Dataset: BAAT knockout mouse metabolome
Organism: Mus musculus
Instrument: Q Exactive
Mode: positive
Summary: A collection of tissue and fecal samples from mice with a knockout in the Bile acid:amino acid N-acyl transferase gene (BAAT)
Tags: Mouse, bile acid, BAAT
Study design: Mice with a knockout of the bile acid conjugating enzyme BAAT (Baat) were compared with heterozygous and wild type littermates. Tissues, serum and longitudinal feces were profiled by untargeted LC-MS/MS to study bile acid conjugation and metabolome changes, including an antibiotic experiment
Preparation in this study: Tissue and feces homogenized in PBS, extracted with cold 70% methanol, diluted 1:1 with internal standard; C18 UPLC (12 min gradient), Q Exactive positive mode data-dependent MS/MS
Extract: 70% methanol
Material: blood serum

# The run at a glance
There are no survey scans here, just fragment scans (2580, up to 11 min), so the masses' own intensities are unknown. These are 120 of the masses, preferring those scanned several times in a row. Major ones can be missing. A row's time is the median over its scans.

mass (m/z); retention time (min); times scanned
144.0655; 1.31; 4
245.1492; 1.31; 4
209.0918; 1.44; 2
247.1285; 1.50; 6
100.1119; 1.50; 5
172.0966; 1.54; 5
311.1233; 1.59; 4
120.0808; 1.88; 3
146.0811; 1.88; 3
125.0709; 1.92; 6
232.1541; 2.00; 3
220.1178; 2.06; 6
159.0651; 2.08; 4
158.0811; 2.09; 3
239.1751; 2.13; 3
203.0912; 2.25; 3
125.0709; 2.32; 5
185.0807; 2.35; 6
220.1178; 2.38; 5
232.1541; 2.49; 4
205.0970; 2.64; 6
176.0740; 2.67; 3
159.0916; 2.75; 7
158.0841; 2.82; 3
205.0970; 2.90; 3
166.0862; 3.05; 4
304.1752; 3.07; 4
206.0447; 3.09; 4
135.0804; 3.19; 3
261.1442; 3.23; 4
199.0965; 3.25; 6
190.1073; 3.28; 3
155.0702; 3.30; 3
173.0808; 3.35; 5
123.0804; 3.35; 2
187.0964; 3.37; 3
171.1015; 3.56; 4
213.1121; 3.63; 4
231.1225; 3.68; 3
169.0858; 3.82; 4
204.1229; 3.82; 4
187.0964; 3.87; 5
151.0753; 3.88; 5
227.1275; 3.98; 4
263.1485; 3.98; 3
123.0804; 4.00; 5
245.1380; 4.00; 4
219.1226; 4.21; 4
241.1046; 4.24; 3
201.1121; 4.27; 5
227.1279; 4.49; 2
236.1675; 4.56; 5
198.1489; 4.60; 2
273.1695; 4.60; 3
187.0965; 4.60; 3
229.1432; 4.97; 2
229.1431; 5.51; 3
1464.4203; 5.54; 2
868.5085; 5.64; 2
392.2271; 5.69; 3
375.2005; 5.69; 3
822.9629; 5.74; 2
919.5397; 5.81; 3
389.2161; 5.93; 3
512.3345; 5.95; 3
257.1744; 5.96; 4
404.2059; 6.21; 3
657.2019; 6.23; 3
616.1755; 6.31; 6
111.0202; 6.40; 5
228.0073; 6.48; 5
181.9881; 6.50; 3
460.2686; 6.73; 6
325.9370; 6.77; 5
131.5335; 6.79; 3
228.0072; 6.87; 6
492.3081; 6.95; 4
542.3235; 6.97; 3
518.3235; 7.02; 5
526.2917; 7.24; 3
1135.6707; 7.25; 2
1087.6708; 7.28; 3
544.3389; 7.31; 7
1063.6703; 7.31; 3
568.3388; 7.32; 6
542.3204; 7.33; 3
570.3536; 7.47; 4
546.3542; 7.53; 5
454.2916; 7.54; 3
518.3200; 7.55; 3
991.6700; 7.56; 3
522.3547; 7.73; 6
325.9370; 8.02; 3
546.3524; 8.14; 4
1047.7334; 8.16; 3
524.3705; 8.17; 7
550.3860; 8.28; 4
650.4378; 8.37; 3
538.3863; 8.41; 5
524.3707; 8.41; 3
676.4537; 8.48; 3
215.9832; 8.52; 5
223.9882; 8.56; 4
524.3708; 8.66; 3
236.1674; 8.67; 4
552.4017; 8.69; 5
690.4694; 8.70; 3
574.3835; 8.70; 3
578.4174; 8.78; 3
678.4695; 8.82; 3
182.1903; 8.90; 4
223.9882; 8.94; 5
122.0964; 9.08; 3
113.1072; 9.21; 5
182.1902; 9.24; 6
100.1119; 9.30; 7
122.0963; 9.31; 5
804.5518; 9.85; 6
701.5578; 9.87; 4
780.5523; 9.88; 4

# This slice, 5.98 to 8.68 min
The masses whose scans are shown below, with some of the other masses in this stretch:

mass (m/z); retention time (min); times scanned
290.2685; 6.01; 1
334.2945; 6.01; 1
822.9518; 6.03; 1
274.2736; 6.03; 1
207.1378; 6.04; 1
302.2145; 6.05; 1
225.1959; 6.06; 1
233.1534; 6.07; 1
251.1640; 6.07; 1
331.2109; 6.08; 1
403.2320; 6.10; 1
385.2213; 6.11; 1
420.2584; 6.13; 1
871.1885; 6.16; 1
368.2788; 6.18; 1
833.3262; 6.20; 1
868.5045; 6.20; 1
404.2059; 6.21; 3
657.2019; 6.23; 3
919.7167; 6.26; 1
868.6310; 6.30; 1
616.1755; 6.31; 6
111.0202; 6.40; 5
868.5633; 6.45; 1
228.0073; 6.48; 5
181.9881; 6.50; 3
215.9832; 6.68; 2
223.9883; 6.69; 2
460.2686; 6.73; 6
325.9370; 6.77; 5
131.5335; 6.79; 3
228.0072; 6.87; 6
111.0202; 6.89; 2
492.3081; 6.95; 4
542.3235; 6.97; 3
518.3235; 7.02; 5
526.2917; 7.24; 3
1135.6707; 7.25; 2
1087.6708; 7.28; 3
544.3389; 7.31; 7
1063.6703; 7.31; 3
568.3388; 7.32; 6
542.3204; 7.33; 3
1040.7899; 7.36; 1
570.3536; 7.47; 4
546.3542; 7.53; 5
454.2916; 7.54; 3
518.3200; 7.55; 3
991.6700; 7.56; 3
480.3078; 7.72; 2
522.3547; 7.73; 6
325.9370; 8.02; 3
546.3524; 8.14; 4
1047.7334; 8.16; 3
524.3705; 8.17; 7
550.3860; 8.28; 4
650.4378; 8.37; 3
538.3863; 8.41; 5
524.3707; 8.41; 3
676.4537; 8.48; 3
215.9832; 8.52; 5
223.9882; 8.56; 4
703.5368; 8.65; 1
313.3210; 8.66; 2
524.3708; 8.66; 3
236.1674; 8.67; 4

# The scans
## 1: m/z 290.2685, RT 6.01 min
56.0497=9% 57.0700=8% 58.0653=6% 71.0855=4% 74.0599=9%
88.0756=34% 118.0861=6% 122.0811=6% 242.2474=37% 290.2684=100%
Composition C16H36NO3+; not identified further. Likely class: Organonitrogen compounds.
Annotated peaks:
  290.2684: precursor
  242.2474: C15H32NO+ (CH4O2 lost)
  122.0811: C4H12NO3+ (C12H24 lost)
  118.0861: C5H12NO2+ (C11H24O lost)
  88.0756: C4H10NO+
  74.0599: C3H8NO+
  71.0855: C5H11+
  58.0653: C3H8N+
  57.0700: C4H9+
  56.0497: C3H6N+

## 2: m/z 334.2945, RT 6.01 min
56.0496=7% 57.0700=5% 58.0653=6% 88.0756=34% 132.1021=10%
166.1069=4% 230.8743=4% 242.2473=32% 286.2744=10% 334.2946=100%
Composition C18H40NO4+; not identified further. Likely class: Organonitrogen compounds.
Annotated peaks:
  334.2946: precursor
  286.2744: C17H36NO2+ (CH4O2 lost)
  242.2473: C15H32NO+ (C3H8O3 lost)
  166.1069: C6H16NO4+ (C12H24 lost)
  132.1021: C6H14NO2+
  88.0756: C4H10NO+
  58.0653: C3H8N+
  57.0700: C4H9+
  56.0496: C3H6N+

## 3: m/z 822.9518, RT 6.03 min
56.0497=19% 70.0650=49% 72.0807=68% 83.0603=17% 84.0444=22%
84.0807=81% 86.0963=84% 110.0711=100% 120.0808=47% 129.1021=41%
Low-mass fragments fit 129.1021 C6H13N2O+, 120.0808 C8H10N+, 110.0711 C5H8N3+, 86.0963 C5H12N+, 84.0807 C5H10N+, 84.0444 C4H6NO+, 83.0603 C4H7N2+, 72.0807 C4H10N+, 70.0650 C4H8N+, 56.0497 C3H6N+. Possible markers: 120.0808 (phenylalanine immonium), 110.0711 (histidine immonium), 86.0963 (leucine or isoleucine immonium).

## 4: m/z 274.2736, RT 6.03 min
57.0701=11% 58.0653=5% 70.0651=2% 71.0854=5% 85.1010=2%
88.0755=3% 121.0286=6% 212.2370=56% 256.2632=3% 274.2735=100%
Ion C16H36NO2+, likely [M+H]+ of C16H35NO2; structure open.
Annotated peaks:
  274.2735: precursor
  256.2632: C16H34NO+ (H2O lost)
  212.2370: C14H30N+ (C2H6O2 lost)
  88.0755: C4H10NO+ (C12H26O lost)
  71.0854: C5H11+
  70.0651: C4H8N+
  58.0653: C3H8N+
  57.0701: C4H9+
Ranked candidates for C16H35NO2 [M+H]+:
  0.08 2-[2-(dodecylamino)ethoxy]ethanol, CCCCCCCCCCCCNCCOCCO
  0.05 Lauryldiethanolamine, CCCCCCCCCCCCN(CCO)CCO
  0.87 something else

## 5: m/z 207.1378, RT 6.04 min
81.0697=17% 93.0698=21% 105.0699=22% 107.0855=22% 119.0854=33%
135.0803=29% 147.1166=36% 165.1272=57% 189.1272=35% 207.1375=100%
Level 4: C13H19O2+.
Annotated peaks:
  207.1375: precursor
  189.1272: C13H17O+ (H2O lost)
  165.1272: C11H17O+ (C2H2O lost)
  147.1166: C11H15+ (C2H4O2 lost)
  135.0803: C9H11O+ (C4H8O lost)
  119.0854: C9H11+ (C4H8O2 lost)
  107.0855: C8H11+ (C5H8O2 lost)
  105.0699: C8H9+ (C5H10O2 lost)
  93.0698: C7H9+ (C6H10O2 lost)
  81.0697: C6H9+ (C7H10O2 lost)

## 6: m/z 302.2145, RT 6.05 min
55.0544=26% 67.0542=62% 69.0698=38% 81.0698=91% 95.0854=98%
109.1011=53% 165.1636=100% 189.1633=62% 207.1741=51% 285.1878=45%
Tentative composition C16H32NO2S+.
Annotated peaks:
  285.1878: C16H29O2S+ (NH3 lost)
  207.1741: C14H23O+
  189.1633: C14H21+
  165.1636: C12H21+ (C4H11NO2S lost)
  109.1011: C8H13+ (C8H19NO2S lost)
  95.0854: C7H11+
  81.0698: C6H9+
  69.0698: C5H9+
  67.0542: C5H7+
  55.0544: C4H7+

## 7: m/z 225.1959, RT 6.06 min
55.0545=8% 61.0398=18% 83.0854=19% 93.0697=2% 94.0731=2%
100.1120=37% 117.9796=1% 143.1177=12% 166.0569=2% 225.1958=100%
Neutral formula C13H24N2O ([M+H]+); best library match Dicyclohexylurea, SMILES O=C(NC1CCCCC1)NC1CCCCC1.
Annotated peaks:
  225.1958: precursor
  143.1177: C7H15N2O+ (piece *NC(=O)NC1CCCCC1)
  100.1120: C6H14N+ (piece *NC1CCCCC1)
  83.0854: C6H11+ (piece *C1CCCCC1)
  55.0545: C4H7+ (C9H18N2O lost)

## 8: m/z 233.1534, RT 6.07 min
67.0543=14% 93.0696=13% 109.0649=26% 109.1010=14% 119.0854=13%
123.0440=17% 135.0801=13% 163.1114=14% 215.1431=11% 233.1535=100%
Composition C15H21O2+; not identified further.
Annotated peaks:
  233.1535: precursor
  215.1431: C15H19O+ (H2O lost)
  163.1114: C11H15O+ (C4H6O lost)
  135.0801: C9H11O+ (C6H10O lost)
  123.0440: C7H7O2+ (C8H14 lost)
  119.0854: C9H11+ (C6H10O2 lost)
  109.1010: C8H13+ (C7H8O2 lost)
  109.0649: C7H9O+ (C8H12O lost)
  93.0696: C7H9+ (C8H12O2 lost)
  67.0543: C5H7+ (C10H14O2 lost)

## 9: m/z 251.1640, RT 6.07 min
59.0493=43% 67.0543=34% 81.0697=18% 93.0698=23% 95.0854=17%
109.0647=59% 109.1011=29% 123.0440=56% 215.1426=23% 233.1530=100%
Ion C15H23O3+, likely [M+H]+ of C15H22O3; structure open.
Annotated peaks:
  233.1530: C15H21O2+ (H2O lost)
  215.1426: C15H19O+ (2 H2O lost)
  123.0440: C7H7O2+ (C8H16O lost)
  109.1011: C8H13+ (C7H10O3 lost)
  109.0647: C7H9O+ (C8H14O2 lost)
  95.0854: C7H11+ (C8H12O3 lost)
  93.0698: C7H9+ (C8H14O3 lost)
  81.0697: C6H9+ (C9H14O3 lost)
  67.0543: C5H7+ (C10H16O3 lost)
  59.0493: C3H7O+ (C12H16O2 lost)

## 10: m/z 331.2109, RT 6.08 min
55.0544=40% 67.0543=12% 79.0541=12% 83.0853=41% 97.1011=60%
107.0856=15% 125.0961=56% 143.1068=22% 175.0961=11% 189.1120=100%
Ion C17H31O6+, likely [M+H]+ of C17H30O6; structure open.
Annotated peaks:
  189.1120: C9H17O4+ (C8H14O2 lost)
  175.0961: C8H15O4+ (C9H16O2 lost)
  143.1068: C8H15O2+ (C9H16O4 lost)
  125.0961: C8H13O+
  107.0856: C8H11+
  97.1011: C7H13+
  83.0853: C6H11+
  79.0541: C6H7+
  67.0543: C5H7+
  55.0544: C4H7+
Ranked candidates for C17H30O6 [M+H]+:
  0.10 O=C(O)CCCCCCCOC(=O)CCCCCCCC(=O)O (in silico)
  0.90 something else

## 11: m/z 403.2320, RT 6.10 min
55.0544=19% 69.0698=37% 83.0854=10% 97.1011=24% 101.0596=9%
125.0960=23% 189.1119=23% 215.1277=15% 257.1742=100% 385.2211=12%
Ion C20H35O8+, likely [M+H]+ of C20H34O8; structure open.
Annotated peaks:
  385.2211: C20H33O7+ (H2O lost)
  257.1742: C14H25O4+ (C6H10O4 lost)
  215.1277: C11H19O4+ (C9H16O4 lost)
  189.1119: C9H17O4+
  125.0960: C8H13O+
  101.0596: C5H9O2+
  97.1011: C7H13+
  83.0854: C6H11+
  69.0698: C5H9+
  55.0544: C4H7+
Ranked candidates for C20H34O8 [M+H]+:
  0.18 CC(C)(COC(=O)CCCCCCCC(=O)O)COC(=O)CCCCC(=O)O (in silico)
  0.82 something else

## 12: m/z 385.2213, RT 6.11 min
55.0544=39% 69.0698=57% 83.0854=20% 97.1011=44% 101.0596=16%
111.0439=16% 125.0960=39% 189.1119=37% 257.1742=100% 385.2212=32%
Appears at about the same time as scan 11, and together they fit one molecule, C20H34O8, as [M+H]+ there and [M+H-H2O]+ here. The ion is then C20H33O7+.
Annotated peaks:
  385.2212: precursor
  257.1742: C14H25O4+ (C6H8O3 lost)
  189.1119: C9H17O4+ (C11H16O3 lost)
  125.0960: C8H13O+
  111.0439: C6H7O2+
  101.0596: C5H9O2+
  97.1011: C7H13+
  83.0854: C6H11+
  69.0698: C5H9+
  55.0544: C4H7+

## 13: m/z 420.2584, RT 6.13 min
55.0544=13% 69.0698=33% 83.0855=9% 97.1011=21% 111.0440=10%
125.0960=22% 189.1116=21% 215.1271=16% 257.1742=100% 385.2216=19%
Comes out with scan 11, and together they fit one molecule, C20H34O8, as [M+H]+ there and [M+NH4]+ here. That would make the ion C20H38NO8+.
Annotated peaks:
  385.2216: C20H33O7+ (H2O + NH3 lost)
  257.1742: C14H25O4+ (C6H13NO4 lost)
  215.1271: C11H19O4+
  189.1116: C9H17O4+
  125.0960: C8H13O+
  111.0440: C6H7O2+
  97.1011: C7H13+
  83.0855: C6H11+
  69.0698: C5H9+
  55.0544: C4H7+
Ranked candidates for C20H34O8 [M+NH4]+:
  0.21 CC(C)(COC(=O)CCCCCCCC(=O)O)COC(=O)CCCCC(=O)O (in silico)
  0.79 something else

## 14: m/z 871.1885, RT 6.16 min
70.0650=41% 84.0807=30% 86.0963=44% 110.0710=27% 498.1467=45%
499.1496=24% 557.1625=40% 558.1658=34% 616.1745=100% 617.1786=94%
Low-mass fragments fit 110.0710 C5H8N3+, 86.0963 C5H12N+, 84.0807 C5H10N+, 70.0650 C4H8N+. Possible markers: 110.0710 (histidine immonium), 86.0963 (leucine or isoleucine immonium), 84.0807 (lysine or pipecolate immonium).

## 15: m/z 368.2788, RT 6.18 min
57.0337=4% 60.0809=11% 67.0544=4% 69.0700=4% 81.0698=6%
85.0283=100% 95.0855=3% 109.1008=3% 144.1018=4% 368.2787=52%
Composition C21H38NO4+; not identified further.
Annotated peaks:
  368.2787: precursor
  85.0283: C4H5O2+
  81.0698: C6H9+
  60.0809: C3H10N+
  57.0337: C3H5O+

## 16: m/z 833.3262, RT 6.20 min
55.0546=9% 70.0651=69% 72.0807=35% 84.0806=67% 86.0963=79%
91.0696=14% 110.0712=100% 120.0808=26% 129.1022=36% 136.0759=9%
Low-mass fragments fit 136.0759 C8H10NO+, 129.1022 C6H13N2O+, 120.0808 C8H10N+, 110.0712 C5H8N3+, 86.0963 C5H12N+, 84.0806 C5H10N+, 72.0807 C4H10N+, 70.0651 C4H8N+, 55.0546 C4H7+. Possible markers: 120.0808 (phenylalanine immonium), 110.0712 (histidine immonium), 86.0963 (leucine or isoleucine immonium).

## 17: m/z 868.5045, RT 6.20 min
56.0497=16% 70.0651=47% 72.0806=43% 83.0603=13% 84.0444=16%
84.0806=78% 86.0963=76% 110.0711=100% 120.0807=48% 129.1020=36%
Low-mass fragments fit 129.1020 C6H13N2O+, 120.0807 C8H10N+, 110.0711 C5H8N3+, 86.0963 C5H12N+, 84.0806 C5H10N+, 84.0444 C4H6NO+, 83.0603 C4H7N2+, 72.0806 C4H10N+, 70.0651 C4H8N+, 56.0497 C3H6N+. Possible markers: 120.0807 (phenylalanine immonium), 110.0711 (histidine immonium), 86.0963 (leucine or isoleucine immonium).

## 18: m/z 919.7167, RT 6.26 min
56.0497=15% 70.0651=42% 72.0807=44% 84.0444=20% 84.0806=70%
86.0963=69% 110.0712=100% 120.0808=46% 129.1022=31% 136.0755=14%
Low-mass fragments fit 136.0755 C8H10NO+, 129.1022 C6H13N2O+, 120.0808 C8H10N+, 110.0712 C5H8N3+, 86.0963 C5H12N+, 84.0806 C5H10N+, 84.0444 C4H6NO+, 72.0807 C4H10N+, 70.0651 C4H8N+, 56.0497 C3H6N+. Possible markers: 120.0808 (phenylalanine immonium), 110.0712 (histidine immonium), 86.0963 (leucine or isoleucine immonium).

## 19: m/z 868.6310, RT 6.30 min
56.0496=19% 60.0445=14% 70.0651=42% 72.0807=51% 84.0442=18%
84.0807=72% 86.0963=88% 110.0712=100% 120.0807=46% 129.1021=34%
Low-mass fragments fit 129.1021 C6H13N2O+, 120.0807 C8H10N+, 110.0712 C5H8N3+, 86.0963 C5H12N+, 84.0807 C5H10N+, 84.0442 C4H6NO+, 72.0807 C4H10N+, 70.0651 C4H8N+, 60.0445 C2H6NO+, 56.0496 C3H6N+. Possible markers: 120.0807 (phenylalanine immonium), 110.0712 (histidine immonium), 86.0963 (leucine or isoleucine immonium).

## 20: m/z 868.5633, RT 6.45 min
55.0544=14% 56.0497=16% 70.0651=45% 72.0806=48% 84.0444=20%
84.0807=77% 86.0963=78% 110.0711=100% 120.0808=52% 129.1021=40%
Low-mass fragments fit 129.1021 C6H13N2O+, 120.0808 C8H10N+, 110.0711 C5H8N3+, 86.0963 C5H12N+, 84.0807 C5H10N+, 84.0444 C4H6NO+, 72.0806 C4H10N+, 70.0651 C4H8N+, 56.0497 C3H6N+, 55.0544 C4H7+. Possible markers: 120.0808 (phenylalanine immonium), 110.0711 (histidine immonium), 86.0963 (leucine or isoleucine immonium).

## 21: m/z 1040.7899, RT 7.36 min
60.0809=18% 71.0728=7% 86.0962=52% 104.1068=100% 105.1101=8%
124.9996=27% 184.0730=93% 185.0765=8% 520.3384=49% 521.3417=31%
Low-mass fragments fit 104.1068 C5H14NO+, 86.0962 C5H12N+, 60.0809 C3H10N+. Possible markers: 104.1068 (choline).

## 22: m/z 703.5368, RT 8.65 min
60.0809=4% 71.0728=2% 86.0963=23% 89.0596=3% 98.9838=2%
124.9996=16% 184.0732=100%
Tentatively the lipid SM 33:2;O3 (C38H75N2O7P, [M+H]+).
Annotated peaks:
  184.0732: C5H15NO4P+
  124.9996: C2H6O4P+
  86.0963: C5H12N+
  60.0809: C3H10N+

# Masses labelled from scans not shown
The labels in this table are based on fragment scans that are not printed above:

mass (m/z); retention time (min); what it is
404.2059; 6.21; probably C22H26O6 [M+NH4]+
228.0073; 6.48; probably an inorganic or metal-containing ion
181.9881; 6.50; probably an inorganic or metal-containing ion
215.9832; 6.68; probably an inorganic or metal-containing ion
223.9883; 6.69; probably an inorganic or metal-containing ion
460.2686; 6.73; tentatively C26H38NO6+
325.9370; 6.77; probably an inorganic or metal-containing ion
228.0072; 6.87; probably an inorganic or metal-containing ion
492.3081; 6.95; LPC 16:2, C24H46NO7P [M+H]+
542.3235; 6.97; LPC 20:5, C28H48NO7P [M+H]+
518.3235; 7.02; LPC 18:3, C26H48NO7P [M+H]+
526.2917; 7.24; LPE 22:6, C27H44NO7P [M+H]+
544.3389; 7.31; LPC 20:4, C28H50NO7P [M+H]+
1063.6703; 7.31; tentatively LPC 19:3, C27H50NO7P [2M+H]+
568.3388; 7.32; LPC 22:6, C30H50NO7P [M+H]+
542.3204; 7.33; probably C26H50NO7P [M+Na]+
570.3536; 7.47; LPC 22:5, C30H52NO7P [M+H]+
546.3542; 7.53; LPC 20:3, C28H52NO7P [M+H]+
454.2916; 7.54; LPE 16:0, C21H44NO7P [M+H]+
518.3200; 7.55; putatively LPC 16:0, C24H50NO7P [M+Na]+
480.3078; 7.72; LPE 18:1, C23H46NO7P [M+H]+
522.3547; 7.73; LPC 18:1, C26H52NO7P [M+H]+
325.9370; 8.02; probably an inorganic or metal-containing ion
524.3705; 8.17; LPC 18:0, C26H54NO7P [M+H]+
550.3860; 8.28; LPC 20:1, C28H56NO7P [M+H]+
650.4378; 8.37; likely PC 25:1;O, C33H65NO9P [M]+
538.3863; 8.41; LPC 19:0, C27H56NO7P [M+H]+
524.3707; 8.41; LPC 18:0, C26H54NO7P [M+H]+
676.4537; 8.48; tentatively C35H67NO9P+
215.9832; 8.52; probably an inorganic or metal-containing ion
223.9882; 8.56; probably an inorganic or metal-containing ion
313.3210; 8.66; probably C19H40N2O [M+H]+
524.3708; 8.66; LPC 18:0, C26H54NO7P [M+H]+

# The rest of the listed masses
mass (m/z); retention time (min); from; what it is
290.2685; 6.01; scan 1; C16H36NO3+
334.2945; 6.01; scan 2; C18H40NO4+
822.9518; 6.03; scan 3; unknown
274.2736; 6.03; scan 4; probably C16H35NO2 [M+H]+
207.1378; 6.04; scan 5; C13H19O2+
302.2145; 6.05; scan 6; tentatively C16H32NO2S+
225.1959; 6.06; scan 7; putatively Dicyclohexylurea, C13H24N2O [M+H]+, usually a lab contaminant
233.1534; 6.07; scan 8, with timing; probably [M+H-H2O]+ of the molecule that gives 251.1640 (C15H22O3)
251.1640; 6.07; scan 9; probably C15H22O3 [M+H]+
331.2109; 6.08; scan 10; probably C17H30O6 [M+H]+
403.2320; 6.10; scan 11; probably C20H34O8 [M+H]+
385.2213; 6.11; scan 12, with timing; probably [M+H-H2O]+ of the molecule that gives 403.2320 (C20H34O8)
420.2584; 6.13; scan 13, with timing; probably [M+NH4]+ of the molecule that gives 403.2320 (C20H34O8)
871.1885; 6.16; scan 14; unknown
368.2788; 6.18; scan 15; C21H38NO4+
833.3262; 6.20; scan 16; unknown
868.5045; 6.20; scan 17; unknown
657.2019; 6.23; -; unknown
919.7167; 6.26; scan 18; unknown
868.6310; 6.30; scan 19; unknown
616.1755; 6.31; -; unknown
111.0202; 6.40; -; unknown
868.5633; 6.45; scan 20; unknown
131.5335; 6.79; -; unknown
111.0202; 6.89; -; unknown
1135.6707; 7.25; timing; probably [2M+H]+ of the molecule that gives 568.3388 (LPC 22:6)
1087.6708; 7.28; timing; probably [2M+H]+ of the molecule that gives 544.3389 (LPC 20:4)
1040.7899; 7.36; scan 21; unknown
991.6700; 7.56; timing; probably [2M+H]+ of the molecule that gives 518.3200 (putatively LPC 16:0)
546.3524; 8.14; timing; probably [M+Na]+ of the molecule that gives 524.3705 (LPC 18:0)
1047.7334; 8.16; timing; probably [2M+H]+ of the molecule that gives 524.3705 (LPC 18:0)
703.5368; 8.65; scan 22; tentatively SM 33:2;O3, C38H75N2O7P [M+H]+
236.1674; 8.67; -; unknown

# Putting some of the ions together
- At 6.07 min, 2 masses probably come from one molecule, C15H22O3: 251.1640 [M+H]+ and 233.1534 [M+H-H2O]+.
- At 6.10 min, 3 masses probably come from one molecule, C20H34O8: 403.2320 [M+H]+, 420.2584 [M+NH4]+ and 385.2213 [M+H-H2O]+.
- At 7.31 min, 2 masses probably come from one molecule, LPC 20:4 (C28H50NO7P): 544.3389 [M+H]+ and 1087.6708 [2M+H]+.
- At 7.32 min, 2 masses probably come from one molecule, LPC 22:6 (C30H50NO7P): 568.3388 [M+H]+ and 1135.6707 [2M+H]+.
- At 7.55 min, 2 masses probably come from one molecule, putatively LPC 16:0 (C24H50NO7P): 518.3200 [M+Na]+ and 991.6700 [2M+H]+.
- At 8.17 min, 3 masses probably come from one molecule, LPC 18:0 (C26H54NO7P): 524.3705 [M+H]+, 546.3524 [M+Na]+ and 1047.7334 [2M+H]+.